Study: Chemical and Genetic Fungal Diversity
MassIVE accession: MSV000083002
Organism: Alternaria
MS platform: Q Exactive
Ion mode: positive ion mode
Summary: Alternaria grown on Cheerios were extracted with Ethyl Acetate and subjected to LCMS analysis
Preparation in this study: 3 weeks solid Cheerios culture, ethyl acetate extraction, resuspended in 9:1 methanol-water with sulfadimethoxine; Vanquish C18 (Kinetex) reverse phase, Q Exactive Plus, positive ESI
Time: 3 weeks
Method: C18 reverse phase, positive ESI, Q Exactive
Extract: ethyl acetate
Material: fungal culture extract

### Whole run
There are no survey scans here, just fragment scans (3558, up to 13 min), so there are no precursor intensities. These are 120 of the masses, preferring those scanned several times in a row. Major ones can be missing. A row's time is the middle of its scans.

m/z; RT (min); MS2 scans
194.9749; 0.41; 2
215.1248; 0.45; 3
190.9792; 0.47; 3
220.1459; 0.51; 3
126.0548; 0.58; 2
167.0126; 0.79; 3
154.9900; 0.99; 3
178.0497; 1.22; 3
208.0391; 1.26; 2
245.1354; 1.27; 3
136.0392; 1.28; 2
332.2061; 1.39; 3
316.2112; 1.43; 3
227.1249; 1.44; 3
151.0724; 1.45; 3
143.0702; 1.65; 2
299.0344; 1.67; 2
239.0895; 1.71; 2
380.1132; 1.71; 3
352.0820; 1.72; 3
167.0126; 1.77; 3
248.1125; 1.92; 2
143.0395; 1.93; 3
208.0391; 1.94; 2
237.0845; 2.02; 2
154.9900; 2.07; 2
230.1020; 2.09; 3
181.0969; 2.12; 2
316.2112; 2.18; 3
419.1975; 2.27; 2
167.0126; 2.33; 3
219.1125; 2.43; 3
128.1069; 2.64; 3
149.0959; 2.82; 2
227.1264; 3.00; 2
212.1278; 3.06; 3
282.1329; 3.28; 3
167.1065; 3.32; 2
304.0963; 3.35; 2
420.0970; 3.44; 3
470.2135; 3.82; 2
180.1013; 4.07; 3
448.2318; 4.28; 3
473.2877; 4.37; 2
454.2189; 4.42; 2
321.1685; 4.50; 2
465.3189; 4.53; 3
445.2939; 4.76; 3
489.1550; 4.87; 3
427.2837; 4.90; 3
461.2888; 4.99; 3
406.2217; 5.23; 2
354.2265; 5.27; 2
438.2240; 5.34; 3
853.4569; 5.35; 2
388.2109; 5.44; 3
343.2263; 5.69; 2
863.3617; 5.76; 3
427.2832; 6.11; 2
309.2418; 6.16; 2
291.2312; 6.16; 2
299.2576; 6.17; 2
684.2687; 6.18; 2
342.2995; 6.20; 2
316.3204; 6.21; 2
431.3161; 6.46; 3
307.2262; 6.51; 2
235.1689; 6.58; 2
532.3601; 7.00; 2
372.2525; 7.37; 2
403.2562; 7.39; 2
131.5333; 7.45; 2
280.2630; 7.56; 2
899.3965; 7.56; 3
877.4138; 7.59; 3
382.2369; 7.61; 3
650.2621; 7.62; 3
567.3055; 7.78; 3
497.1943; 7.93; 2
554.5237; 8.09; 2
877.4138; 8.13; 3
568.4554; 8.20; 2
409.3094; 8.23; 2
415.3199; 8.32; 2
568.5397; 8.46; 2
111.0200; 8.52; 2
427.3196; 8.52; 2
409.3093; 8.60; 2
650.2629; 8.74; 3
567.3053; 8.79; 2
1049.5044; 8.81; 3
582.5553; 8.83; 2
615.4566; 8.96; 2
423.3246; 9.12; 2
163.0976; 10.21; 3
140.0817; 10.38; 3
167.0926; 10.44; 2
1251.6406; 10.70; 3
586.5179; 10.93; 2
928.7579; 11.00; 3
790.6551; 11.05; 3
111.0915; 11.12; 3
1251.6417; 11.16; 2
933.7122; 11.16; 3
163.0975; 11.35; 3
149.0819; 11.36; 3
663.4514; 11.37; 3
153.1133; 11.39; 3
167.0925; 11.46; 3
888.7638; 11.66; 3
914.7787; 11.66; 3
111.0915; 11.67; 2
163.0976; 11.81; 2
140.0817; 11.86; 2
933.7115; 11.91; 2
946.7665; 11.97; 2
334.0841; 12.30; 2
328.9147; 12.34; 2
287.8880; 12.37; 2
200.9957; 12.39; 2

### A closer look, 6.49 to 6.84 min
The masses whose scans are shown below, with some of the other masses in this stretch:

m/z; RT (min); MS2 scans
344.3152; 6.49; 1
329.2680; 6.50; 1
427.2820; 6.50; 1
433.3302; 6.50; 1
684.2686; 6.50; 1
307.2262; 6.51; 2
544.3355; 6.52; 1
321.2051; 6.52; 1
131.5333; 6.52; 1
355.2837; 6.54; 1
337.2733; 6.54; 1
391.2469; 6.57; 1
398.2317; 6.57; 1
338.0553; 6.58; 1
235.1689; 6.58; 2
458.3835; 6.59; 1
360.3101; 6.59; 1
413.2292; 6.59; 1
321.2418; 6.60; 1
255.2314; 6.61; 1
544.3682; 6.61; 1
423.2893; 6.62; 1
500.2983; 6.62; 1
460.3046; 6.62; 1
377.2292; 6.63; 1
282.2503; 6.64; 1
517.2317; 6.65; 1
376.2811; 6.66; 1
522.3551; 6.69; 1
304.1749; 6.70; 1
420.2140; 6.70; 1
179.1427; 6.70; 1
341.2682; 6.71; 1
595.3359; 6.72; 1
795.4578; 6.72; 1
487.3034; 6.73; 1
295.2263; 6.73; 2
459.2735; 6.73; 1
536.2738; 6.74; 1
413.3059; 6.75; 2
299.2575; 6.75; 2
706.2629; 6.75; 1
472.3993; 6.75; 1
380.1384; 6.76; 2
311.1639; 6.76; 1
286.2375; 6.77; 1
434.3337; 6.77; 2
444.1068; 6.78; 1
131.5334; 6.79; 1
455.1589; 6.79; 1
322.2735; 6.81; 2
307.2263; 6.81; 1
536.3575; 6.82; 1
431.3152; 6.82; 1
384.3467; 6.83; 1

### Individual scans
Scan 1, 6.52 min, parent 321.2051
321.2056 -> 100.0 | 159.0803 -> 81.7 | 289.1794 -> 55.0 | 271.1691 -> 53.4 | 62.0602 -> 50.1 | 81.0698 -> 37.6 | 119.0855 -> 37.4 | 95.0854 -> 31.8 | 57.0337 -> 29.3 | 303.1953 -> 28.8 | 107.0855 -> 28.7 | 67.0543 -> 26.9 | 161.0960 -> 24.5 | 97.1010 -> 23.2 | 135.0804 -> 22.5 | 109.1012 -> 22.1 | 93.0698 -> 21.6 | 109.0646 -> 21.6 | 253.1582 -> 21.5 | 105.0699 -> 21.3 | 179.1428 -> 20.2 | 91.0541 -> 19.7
Tentatively the lipid FA 18:5;O2 methyl ester (C19H28O4, [M+H]+). (p = 0.53).
Peaks: 57.0337 C3H5O+; 67.0543 C5H7+; 81.0698 C6H9+; 91.0541 C7H7+; 93.0698 C7H9+; 95.0854 C7H11+; 97.1010 C7H13+; 105.0699 C8H9+; 107.0855 C8H11+; 109.0646 C7H9O+; 109.1012 C8H13+; 119.0855 C9H11+; 135.0804 C9H11O+ (C10H18O3 lost); 159.0803 C11H11O+ (C8H18O3 lost); 161.0960 C11H13O+ (C8H16O3 lost); 179.1428 C12H19O+ (C7H10O3 lost); 253.1582 C18H21O+; 271.1691 C18H23O2+; 289.1794 C18H25O3+ (CH4O lost); 303.1953 C19H27O3+ (H2O lost); 321.2056 C19H29O4+ (precursor)

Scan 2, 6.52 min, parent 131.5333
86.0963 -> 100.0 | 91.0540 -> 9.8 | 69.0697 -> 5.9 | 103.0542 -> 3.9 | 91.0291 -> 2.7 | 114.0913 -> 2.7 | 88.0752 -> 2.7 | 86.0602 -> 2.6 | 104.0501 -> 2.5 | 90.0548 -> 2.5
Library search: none. No formula scored well.

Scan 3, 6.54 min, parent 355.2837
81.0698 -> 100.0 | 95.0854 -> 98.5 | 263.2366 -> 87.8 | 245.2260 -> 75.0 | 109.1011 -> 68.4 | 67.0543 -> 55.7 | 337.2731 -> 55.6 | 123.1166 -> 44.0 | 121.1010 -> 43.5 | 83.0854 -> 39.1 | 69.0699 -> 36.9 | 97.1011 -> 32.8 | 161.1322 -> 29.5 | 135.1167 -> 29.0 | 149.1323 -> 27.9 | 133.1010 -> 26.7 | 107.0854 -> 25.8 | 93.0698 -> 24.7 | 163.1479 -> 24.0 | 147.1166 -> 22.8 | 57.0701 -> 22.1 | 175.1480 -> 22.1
Ion C21H39O4+, likely [M+H]+ of C21H38O4; structure open. (p = 0.97).
Peaks: 57.0701 C4H9+; 67.0543 C5H7+; 69.0699 C5H9+; 81.0698 C6H9+; 83.0854 C6H11+; 93.0698 C7H9+; 95.0854 C7H11+; 97.1011 C7H13+; 107.0854 C8H11+; 109.1011 C8H13+; 121.1010 C9H13+; 123.1166 C9H15+; 133.1010 C10H13+; 135.1167 C10H15+; 147.1166 C11H15+; 149.1323 C11H17+; 161.1322 C12H17+; 163.1479 C12H19+ (C9H20O4 lost); 175.1480 C13H19+; 245.2260 C18H29+; 263.2366 C18H31O+ (C3H8O3 lost); 337.2731 C21H37O3+ (H2O lost)

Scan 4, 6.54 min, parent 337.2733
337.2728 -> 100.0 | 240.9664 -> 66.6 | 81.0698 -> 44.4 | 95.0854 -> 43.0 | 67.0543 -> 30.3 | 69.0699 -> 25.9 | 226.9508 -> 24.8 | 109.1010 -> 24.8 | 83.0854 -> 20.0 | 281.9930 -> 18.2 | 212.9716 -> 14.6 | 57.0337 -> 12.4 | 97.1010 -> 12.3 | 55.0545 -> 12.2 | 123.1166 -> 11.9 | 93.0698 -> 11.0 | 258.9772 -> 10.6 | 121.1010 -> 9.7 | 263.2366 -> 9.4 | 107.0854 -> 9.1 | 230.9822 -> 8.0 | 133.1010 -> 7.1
Composition C21H37O3+; not identified further. (p = 1.00).
Peaks: 55.0545 C4H7+; 57.0337 C3H5O+; 67.0543 C5H7+; 69.0699 C5H9+; 81.0698 C6H9+; 83.0854 C6H11+; 93.0698 C7H9+; 95.0854 C7H11+; 97.1010 C7H13+; 107.0854 C8H11+; 109.1010 C8H13+; 121.1010 C9H13+; 123.1166 C9H15+; 133.1010 C10H13+; 263.2366 C18H31O+ (C3H6O2 lost); 337.2728 C21H37O3+ (precursor)

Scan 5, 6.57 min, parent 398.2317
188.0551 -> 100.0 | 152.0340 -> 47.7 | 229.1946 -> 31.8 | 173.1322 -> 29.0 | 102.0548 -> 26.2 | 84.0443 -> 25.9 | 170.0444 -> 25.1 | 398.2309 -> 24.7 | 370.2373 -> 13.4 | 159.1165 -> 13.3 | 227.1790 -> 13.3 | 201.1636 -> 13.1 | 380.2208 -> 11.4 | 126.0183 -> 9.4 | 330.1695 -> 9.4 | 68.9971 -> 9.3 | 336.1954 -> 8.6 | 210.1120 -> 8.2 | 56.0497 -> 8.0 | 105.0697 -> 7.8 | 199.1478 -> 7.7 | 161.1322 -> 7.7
Ion C24H32NO4+, likely [M+H]+ of C24H31NO4; structure open. (p = 0.94). Likely class: Pyrrolines.
Peaks: 56.0497 C3H6N+; 68.9971 C3HO2+; 84.0443 C4H6NO+; 102.0548 C4H8NO2+; 105.0697 C8H9+; 126.0183 C5H4NO3+; 152.0340 C7H6NO3+; 159.1165 C12H15+; 161.1322 C12H17+; 170.0444 C7H8NO4+; 173.1322 C13H17+; 199.1478 C15H19+ (C9H13NO4 lost); 201.1636 C15H21+ (C9H11NO4 lost); 210.1120 C11H16NO3+ (C13H16O lost); 227.1790 C17H23+ (C7H9NO4 lost); 229.1946 C17H25+ (C7H7NO4 lost); 330.1695 C19H24NO4+ (C5H8 lost); 336.1954 C22H26NO2+ (C2H6O2 lost); 370.2373 C23H32NO3+ (CO lost); 380.2208 C24H30NO3+ (H2O lost); 398.2309 C24H32NO4+ (precursor)
Chance of each structure for C24H31NO4 [M+H]+: 15% Altercrasin E, CC=CC1C=C2C=CC3CC(C)CCC3C2(C)C(=O)C12C(=O)NC(C(C)O)C2=O; 10% CC=CC=CC1C=CC2CC(C)C=CC2C1(C)C(O)=C1C(=O)NC(C(C)O)C1=O (in silico); 75% other

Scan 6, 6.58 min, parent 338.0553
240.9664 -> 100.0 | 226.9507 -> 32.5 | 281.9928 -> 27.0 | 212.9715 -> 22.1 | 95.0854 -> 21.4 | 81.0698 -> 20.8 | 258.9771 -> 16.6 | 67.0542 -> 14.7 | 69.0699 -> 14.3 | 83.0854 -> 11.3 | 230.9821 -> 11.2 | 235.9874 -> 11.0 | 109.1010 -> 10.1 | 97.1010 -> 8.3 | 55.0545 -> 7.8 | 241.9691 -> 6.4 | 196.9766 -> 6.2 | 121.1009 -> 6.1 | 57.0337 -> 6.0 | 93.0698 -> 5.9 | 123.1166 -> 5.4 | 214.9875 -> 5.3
Likely inorganic or metal-containing ion. (p = 0.80)

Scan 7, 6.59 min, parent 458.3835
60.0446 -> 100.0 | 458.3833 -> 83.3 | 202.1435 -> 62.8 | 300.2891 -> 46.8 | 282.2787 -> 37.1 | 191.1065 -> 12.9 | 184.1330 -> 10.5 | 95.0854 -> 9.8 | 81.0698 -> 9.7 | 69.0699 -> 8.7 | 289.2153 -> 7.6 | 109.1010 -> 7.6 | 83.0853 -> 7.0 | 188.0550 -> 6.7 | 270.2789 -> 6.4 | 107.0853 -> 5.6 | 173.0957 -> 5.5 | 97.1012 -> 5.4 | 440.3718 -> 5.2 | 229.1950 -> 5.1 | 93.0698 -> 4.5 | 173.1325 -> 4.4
Tentatively the lipid Cer 26:0;O5 (C26H53NO6, [M+H-H2O]+). (p = 0.56).
Peaks: 60.0446 C2H6NO+; 69.0699 C5H9+; 81.0698 C6H9+; 83.0853 C6H11+; 93.0698 C7H9+; 95.0854 C7H11+; 97.1012 C7H13+; 107.0853 C8H11+; 109.1010 C8H13+; 173.0957 C12H13O+; 173.1325 C13H17+; 184.1330 C10H18NO2+; 191.1065 C12H15O2+; 202.1435 C10H20NO3+; 229.1950 C17H25+; 270.2789 C17H36NO+ (C9H16O4 lost); 282.2787 C18H36NO+ (C8H16O4 lost); 300.2891 C18H38NO2+ (C8H14O3 lost); 440.3718 C26H50NO4+ (H2O lost); 458.3833 C26H52NO5+ (precursor)

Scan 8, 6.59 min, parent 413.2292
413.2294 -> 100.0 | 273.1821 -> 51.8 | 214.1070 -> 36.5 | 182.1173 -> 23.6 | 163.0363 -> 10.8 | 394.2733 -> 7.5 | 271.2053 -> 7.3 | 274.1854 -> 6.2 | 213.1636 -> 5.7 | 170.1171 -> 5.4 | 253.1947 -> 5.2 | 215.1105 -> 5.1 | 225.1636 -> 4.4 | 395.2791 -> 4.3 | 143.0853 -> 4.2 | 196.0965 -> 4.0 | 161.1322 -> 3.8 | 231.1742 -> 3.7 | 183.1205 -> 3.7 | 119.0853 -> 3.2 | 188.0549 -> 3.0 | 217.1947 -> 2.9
Ion C23H34NaO5+, likely [M+Na]+ of C23H34O5; structure open. A better scan would help confirm this. (p = 0.87).
Peaks: 119.0853 C9H11+; 143.0853 C11H11+; 161.1322 C12H17+; 163.0363 C7H8NaO3+; 213.1636 C16H21+; 217.1947 C16H25+ (C7H9NaO5 lost); 225.1636 C17H21+ (C6H13NaO5 lost); 231.1742 C16H23O+ (C7H11NaO4 lost); 253.1947 C19H25+ (C4H9NaO5 lost); 271.2053 C19H27O+ (C4H7NaO4 lost); 273.1821 C16H26NaO2+ (C7H8O3 lost); 413.2294 C23H34NaO5+ (precursor)

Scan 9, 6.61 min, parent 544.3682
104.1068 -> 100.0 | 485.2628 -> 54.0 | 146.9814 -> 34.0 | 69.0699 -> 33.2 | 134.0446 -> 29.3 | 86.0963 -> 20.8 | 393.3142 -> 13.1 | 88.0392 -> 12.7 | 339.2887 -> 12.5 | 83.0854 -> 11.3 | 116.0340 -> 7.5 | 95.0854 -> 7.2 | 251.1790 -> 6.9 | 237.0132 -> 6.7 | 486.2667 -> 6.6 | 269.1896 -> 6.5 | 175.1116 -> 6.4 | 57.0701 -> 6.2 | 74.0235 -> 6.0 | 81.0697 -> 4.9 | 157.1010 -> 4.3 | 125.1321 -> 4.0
Best ion formula, uncertain: C25H54NO11+. The call may need more than this one scan. (p = 0.58).
Peaks: 57.0701 C4H9+; 69.0699 C5H9+; 81.0697 C6H9+; 83.0854 C6H11+; 95.0854 C7H11+; 125.1321 C9H17+; 157.1010 C12H13+; 175.1116 C12H15O+; 251.1790 C19H23+; 269.1896 C19H25O+

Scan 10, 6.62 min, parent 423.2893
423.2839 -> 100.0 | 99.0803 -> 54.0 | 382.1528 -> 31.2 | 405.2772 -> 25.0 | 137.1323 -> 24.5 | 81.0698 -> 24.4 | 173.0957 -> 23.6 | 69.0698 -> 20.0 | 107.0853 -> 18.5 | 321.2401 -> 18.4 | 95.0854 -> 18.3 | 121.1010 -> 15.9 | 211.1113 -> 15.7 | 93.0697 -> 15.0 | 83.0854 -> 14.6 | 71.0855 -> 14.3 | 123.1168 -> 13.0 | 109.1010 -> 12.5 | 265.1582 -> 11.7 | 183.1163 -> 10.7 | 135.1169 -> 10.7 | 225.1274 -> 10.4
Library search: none. No formula scored well. By mass alone: 137.1323 C10H17+, 135.1169 C10H15+, 123.1168 C9H15+, 121.1010 C9H13+, 109.1010 C8H13+, 107.0853 C8H11+, 99.0803 C6H11O+, 95.0854 C7H11+, 93.0697 C7H9+, 83.0854 C6H11+, 81.0698 C6H9+, 71.0855 C5H11+, 69.0698 C5H9+.

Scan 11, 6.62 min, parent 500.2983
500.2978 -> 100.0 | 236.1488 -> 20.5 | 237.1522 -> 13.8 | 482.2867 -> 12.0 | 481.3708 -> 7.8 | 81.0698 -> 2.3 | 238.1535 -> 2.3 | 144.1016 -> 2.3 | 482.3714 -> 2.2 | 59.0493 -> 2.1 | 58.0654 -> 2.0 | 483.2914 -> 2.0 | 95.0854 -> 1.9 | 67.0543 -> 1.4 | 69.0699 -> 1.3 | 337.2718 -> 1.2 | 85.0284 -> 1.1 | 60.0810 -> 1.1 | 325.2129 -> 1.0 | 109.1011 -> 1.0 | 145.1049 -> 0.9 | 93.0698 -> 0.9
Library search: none. No formula scored well. Mass differences fit H2O to 482.2867. By mass alone: 144.1016 C7H14NO2+, 95.0854 C7H11+, 85.0284 C4H5O2+, 81.0698 C6H9+, 69.0699 C5H9+, 67.0543 C5H7+, 60.0810 C3H10N+, 59.0493 C3H7O+, 58.0654 C3H8N+.

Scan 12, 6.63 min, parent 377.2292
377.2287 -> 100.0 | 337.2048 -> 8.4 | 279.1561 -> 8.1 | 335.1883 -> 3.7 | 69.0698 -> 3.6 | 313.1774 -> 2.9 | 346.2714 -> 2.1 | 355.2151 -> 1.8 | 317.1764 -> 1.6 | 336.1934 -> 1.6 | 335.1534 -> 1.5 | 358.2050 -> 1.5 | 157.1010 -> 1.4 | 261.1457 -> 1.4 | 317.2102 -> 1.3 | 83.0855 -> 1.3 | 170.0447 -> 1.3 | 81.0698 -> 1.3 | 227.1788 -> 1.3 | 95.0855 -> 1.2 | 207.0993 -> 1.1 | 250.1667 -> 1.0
Best ion formula, uncertain: C20H34NaO5+. A better scan would help confirm this.

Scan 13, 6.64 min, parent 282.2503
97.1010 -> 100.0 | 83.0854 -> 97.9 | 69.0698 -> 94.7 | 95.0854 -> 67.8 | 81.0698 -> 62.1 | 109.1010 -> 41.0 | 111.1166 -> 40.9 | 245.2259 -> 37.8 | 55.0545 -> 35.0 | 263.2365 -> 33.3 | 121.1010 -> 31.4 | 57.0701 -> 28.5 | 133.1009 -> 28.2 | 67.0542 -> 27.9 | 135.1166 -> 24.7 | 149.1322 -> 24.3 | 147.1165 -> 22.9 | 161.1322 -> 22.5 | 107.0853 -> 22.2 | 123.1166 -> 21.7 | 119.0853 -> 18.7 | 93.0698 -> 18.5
Composition C18H33O2+; not identified further. What was isolated is the M+1 isotope of that ion. (p = 0.95)

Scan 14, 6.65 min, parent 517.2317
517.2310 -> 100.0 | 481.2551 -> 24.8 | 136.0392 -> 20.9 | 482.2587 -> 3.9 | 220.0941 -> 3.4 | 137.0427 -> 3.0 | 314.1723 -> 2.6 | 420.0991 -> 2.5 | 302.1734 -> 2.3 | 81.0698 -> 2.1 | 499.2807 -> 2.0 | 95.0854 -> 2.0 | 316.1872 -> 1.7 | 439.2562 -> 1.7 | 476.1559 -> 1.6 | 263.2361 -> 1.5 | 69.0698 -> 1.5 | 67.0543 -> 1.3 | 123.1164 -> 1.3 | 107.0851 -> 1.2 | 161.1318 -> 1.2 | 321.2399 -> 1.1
Ion C27H39ClNaO6+, likely [M+Na]+ of C27H39ClO6; structure open. A better scan would help confirm this. (p = 0.81).
Peaks: 67.0543 C5H7+; 69.0698 C5H9+; 81.0698 C6H9+; 95.0854 C7H11+; 107.0851 C8H11+; 123.1164 C9H15+; 161.1318 C12H17+; 263.2361 C18H31O+; 314.1723 C16H26O6+•; 321.2399 C18H34NaO3+ (C9H5ClO3 lost); 481.2551 C27H38NaO6+ (HCl lost); 517.2310 C27H39ClNaO6+ (precursor)

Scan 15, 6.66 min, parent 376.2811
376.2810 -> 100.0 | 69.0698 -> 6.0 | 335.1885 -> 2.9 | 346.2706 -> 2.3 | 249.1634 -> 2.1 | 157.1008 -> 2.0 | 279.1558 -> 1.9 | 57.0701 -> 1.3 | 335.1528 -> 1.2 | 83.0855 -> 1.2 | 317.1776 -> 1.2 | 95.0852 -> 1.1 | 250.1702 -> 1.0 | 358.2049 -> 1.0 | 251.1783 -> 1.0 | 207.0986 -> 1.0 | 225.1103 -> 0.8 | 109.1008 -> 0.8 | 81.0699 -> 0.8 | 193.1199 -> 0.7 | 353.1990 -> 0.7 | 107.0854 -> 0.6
Best ion formula, uncertain: C21H39NNaO3+. Another ion of the same compound would help confirm this. (p = 0.54).
Peaks: 57.0701 C4H9+; 69.0698 C5H9+; 81.0699 C6H9+; 83.0855 C6H11+; 95.0852 C7H11+; 107.0854 C8H11+; 109.1008 C8H13+; 157.1008 C12H13+; 193.1199 C10H18NaO2+ (C11H21NO lost); 207.0986 C10H16NaO3+ (C11H23N lost); 346.2706 C20H37NNaO2+ (CH2O lost); 376.2810 C21H39NNaO3+ (precursor)

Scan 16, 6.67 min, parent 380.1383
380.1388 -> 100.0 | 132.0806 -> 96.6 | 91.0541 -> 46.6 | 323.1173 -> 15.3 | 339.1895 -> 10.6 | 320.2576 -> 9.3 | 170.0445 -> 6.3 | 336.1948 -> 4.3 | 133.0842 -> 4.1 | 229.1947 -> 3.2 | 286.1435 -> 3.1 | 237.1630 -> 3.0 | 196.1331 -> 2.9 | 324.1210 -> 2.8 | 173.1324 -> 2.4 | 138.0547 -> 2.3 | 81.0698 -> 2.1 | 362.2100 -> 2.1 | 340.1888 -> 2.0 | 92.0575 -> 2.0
[M+H]+ of C24H17N3O2; best candidate, uncertain: Benzomalvin B, CN1C(=O)c2ccccc2-n2c(nc3ccccc3c2=O)C1=Cc1ccccc1. (p = 0.69). Likely class: Pyrimidodiazepines.
Peaks: 91.0541 C7H7+; 132.0806 C9H10N+; 323.1173 C22H15N2O+ (C2H3NO lost); 380.1388 C24H18N3O2+ (precursor)
Chance of each structure for C24H17N3O2 [M+H]+: 69% Benzomalvin B, CN1C(=O)c2ccccc2-n2c(nc3ccccc3c2=O)C1=Cc1ccccc1; 31% other

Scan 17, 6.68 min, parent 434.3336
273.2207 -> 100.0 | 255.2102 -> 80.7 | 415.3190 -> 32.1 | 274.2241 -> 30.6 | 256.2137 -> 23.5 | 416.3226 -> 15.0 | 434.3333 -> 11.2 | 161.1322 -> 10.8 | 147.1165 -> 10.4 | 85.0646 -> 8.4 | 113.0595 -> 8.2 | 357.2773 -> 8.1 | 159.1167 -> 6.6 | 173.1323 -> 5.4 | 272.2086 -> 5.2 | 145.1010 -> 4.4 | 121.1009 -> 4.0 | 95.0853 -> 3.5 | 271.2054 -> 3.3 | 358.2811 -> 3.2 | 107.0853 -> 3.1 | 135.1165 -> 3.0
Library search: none. No formula scored well. By mass alone: 173.1323 C13H17+, 161.1322 C12H17+, 159.1167 C12H15+, 147.1165 C11H15+, 113.0595 C6H9O2+, 85.0646 C5H9O+.

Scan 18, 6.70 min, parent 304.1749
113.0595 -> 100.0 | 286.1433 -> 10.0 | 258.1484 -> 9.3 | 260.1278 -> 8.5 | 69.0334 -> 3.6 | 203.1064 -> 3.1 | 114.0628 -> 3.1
Tentatively C=C(C)C(=O)OCCOCCOCCOC(=O)C(=C)C or a related isomer (C14H22O6, [M+NH4]+). (p = 0.52). Likely class: Carboxylic acids and derivatives.
Peaks: 113.0595 C6H9O2+ (C8H17NO4 lost)
Chance of each structure for C14H22O6 [M+NH4]+: 40% C=C(C)C(=O)OCCOCCOCCOC(=O)C(=C)C; 60% other

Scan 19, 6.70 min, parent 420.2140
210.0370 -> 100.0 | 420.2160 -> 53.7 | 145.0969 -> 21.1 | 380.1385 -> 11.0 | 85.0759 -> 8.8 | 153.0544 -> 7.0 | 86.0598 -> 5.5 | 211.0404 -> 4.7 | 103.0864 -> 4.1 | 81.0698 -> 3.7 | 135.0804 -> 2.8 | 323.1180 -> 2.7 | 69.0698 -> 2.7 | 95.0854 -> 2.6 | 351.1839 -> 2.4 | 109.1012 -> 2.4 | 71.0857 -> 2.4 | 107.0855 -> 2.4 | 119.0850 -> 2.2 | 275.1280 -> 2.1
Best ion formula, uncertain: C24H31NNaO4+. Another ion of the same compound would help confirm this. Much of the strong signal is not assigned to this ion.

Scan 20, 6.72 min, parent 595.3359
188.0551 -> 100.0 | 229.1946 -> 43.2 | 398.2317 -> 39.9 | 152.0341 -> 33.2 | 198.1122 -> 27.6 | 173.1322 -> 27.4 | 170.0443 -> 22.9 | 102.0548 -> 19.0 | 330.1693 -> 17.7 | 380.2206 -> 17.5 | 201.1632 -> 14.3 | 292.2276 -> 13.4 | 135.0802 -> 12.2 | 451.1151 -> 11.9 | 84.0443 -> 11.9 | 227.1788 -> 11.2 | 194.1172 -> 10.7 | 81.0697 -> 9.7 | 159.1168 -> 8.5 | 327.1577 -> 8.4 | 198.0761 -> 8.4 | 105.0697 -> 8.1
Best ion formula, uncertain: C34H47N2O7+. Another ion of the same compound would help confirm this. (p = 0.61).
Peaks: 81.0697 C6H9+; 84.0443 C4H6NO+; 102.0548 C4H8NO2+; 105.0697 C8H9+; 135.0802 C9H11O+; 152.0341 C7H6NO3+; 159.1168 C12H15+; 170.0443 C7H8NO4+; 173.1322 C13H17+; 188.0551 C7H10NO5+; 194.1172 C11H16NO2+; 198.0761 C9H12NO4+; 198.1122 C10H16NO3+; 201.1632 C15H21+; 227.1788 C17H23+; 229.1946 C17H25+; 292.2276 C18H30NO2+; 327.1577 C20H23O4+; 330.1693 C19H24NO4+; 380.2206 C24H30NO3+; 398.2317 C24H32NO4+ (C10H15NO3 lost)

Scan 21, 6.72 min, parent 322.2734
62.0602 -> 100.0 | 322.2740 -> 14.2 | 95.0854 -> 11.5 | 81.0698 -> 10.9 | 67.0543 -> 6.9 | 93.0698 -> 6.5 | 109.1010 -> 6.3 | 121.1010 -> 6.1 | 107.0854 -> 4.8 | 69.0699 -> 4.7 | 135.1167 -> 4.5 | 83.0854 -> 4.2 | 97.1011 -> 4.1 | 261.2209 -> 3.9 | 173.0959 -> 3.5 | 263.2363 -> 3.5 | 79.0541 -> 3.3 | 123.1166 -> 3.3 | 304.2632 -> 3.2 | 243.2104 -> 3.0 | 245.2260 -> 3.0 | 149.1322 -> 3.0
Tentatively the lipid NAE 18:3 (C20H35NO2, [M+H]+). (p = 0.97).
Peaks: 62.0602 C2H8NO+; 67.0543 C5H7+; 69.0699 C5H9+; 81.0698 C6H9+; 83.0854 C6H11+; 93.0698 C7H9+; 95.0854 C7H11+; 97.1011 C7H13+; 107.0854 C8H11+; 109.1010 C8H13+; 121.1010 C9H13+; 135.1167 C10H15+ (C10H21NO2 lost); 322.2740 C20H36NO2+ (precursor)

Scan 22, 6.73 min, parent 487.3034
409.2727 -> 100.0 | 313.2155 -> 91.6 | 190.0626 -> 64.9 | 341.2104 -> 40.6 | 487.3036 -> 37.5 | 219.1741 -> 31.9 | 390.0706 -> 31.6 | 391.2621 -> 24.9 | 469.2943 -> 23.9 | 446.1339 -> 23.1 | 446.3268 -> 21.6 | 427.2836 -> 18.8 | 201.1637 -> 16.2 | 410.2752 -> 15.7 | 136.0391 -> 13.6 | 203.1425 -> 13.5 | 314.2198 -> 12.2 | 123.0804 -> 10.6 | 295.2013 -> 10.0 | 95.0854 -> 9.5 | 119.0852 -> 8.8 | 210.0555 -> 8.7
Ion C29H43O6+, likely [M+H]+ of C29H42O6; structure open. (p = 0.81).
Peaks: 95.0854 C7H11+; 119.0852 C9H11+; 123.0804 C8H11O+; 190.0626 C11H10O3+•; 201.1637 C15H21+; 203.1425 C14H19O+; 219.1741 C15H23O+; 313.2155 C21H29O2+ (C8H14O4 lost); 341.2104 C22H29O3+ (C7H14O3 lost); 391.2621 C27H35O2+; 409.2727 C27H37O3+ (C2H6O3 lost); 427.2836 C27H39O4+ (C2H4O2 lost); 469.2943 C29H41O5+ (H2O lost); 487.3036 C29H43O6+ (precursor)

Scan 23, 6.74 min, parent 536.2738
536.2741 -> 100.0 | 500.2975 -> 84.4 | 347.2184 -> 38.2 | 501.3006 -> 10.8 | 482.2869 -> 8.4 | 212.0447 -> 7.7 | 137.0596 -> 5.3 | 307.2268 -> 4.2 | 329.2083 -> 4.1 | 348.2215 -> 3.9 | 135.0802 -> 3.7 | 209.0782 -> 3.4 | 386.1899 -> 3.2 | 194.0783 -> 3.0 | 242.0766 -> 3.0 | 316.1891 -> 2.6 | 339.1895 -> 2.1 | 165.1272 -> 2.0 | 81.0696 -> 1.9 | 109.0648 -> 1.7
Ion C27H44ClNNaO6+, likely [M+Na]+ of C27H44ClNO6; structure open. (p = 0.98).
Peaks: 135.0802 C9H11O+; 137.0596 C8H9O2+; 209.0782 C9H14NaO4+; 212.0447 C8H12ClNNaO2+; 307.2268 C19H31O3+; 329.2083 C19H30NaO3+; 347.2184 C19H32NaO4+ (C8H12ClNO2 lost); 500.2975 C27H43NNaO6+ (HCl lost); 536.2741 C27H44ClNNaO6+ (precursor)

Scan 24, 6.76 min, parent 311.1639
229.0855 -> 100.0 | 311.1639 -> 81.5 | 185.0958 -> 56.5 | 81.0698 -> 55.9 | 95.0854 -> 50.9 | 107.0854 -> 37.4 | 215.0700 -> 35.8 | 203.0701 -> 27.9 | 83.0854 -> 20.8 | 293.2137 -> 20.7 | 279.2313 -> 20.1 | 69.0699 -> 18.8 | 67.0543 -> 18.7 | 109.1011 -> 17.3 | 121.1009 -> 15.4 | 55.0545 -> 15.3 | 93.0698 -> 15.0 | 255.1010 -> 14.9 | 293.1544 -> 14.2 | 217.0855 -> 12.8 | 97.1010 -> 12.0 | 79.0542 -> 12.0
Composition C20H23O3+; not identified further. (p = 1.00).
Peaks: 55.0545 C4H7+; 67.0543 C5H7+; 69.0699 C5H9+; 79.0542 C6H7+; 81.0698 C6H9+; 83.0854 C6H11+; 93.0698 C7H9+; 95.0854 C7H11+; 97.1010 C7H13+; 107.0854 C8H11+; 109.1011 C8H13+; 121.1009 C9H13+ (C11H10O3 lost); 185.0958 C13H13O+ (C7H10O2 lost); 203.0701 C12H11O3+ (C8H12 lost); 215.0700 C13H11O3+ (C7H12 lost); 217.0855 C13H13O3+ (C7H10 lost); 229.0855 C14H13O3+ (C6H10 lost); 255.1010 C16H15O3+ (C4H8 lost); 311.1639 C20H23O3+ (precursor)

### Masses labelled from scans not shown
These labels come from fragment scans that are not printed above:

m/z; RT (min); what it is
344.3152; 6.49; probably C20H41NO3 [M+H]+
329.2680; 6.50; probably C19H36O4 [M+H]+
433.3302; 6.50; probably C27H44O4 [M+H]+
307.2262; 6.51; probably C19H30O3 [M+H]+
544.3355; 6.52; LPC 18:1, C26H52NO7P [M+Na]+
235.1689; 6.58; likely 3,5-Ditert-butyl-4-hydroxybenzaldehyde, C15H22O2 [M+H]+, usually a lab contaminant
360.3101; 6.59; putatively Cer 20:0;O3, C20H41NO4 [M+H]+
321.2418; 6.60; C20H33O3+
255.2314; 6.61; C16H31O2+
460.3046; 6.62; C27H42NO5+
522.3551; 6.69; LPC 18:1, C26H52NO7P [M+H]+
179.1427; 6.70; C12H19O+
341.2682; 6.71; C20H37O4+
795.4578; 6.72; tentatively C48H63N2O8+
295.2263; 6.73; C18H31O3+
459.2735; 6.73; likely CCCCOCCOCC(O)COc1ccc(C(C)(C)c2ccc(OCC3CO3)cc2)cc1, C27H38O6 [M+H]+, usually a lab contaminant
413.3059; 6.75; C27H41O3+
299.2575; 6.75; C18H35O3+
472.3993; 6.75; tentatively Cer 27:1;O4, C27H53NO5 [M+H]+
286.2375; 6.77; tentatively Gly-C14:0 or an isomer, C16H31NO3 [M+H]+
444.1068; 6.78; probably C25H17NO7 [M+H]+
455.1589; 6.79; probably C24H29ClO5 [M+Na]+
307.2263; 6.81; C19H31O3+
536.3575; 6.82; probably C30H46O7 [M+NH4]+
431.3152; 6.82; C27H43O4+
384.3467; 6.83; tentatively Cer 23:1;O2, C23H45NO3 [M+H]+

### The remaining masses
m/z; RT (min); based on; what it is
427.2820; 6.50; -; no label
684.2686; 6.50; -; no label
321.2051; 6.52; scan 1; tentatively FA 18:5;O2 methyl ester, C19H28O4 [M+H]+
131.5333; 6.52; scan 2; no label
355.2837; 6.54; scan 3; probably C21H38O4 [M+H]+
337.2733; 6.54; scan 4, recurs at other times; C21H37O3+ (perhaps background, or a peak's tail)
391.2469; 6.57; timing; probably [M+H]+ of the molecule that gives 413.2292 (C23H34O5)
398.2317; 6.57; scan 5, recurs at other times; probably C24H31NO4 [M+H]+ (perhaps background, or a peak's tail)
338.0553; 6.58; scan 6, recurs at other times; probably an inorganic or metal-containing ion (perhaps background, or a peak's tail)
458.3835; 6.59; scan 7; tentatively Cer 26:0;O5, C26H53NO6 [M+H-H2O]+
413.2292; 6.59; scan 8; probably C23H34O5 [M+Na]+
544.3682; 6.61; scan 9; tentatively C25H54NO11+
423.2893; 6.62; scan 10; no label
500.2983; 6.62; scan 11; no label
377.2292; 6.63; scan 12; tentatively C20H34NaO5+
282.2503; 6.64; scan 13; perhaps an isotope peak of C18H33O2+
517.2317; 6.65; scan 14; probably C27H39ClO6 [M+Na]+
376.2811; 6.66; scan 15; tentatively C21H39NNaO3+
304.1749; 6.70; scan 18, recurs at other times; tentatively C=C(C)C(=O)OCCOCCOCCOC(=O)C(=C)C or an isomer, C14H22O6 [M+NH4]+, usually a lab contaminant (perhaps background, or a peak's tail)
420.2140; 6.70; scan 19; tentatively C24H31NNaO4+ (the spectrum may be mixed)
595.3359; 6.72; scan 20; tentatively C34H47N2O7+
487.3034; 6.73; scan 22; probably C29H42O6 [M+H]+
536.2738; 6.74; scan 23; probably C27H44ClNO6 [M+Na]+
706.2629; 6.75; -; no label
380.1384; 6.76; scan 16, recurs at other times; tentatively Benzomalvin B, C24H17N3O2 [M+H]+ (perhaps background, or a peak's tail)
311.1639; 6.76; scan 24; C20H23O3+
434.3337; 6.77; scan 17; no label
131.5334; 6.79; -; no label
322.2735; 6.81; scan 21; tentatively NAE 18:3, C20H35NO2 [M+H]+

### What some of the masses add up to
- At 6.59 min, 2 masses probably come from one molecule, C23H34O5: 413.2292 [M+Na]+ and 391.2469 [M+H]+.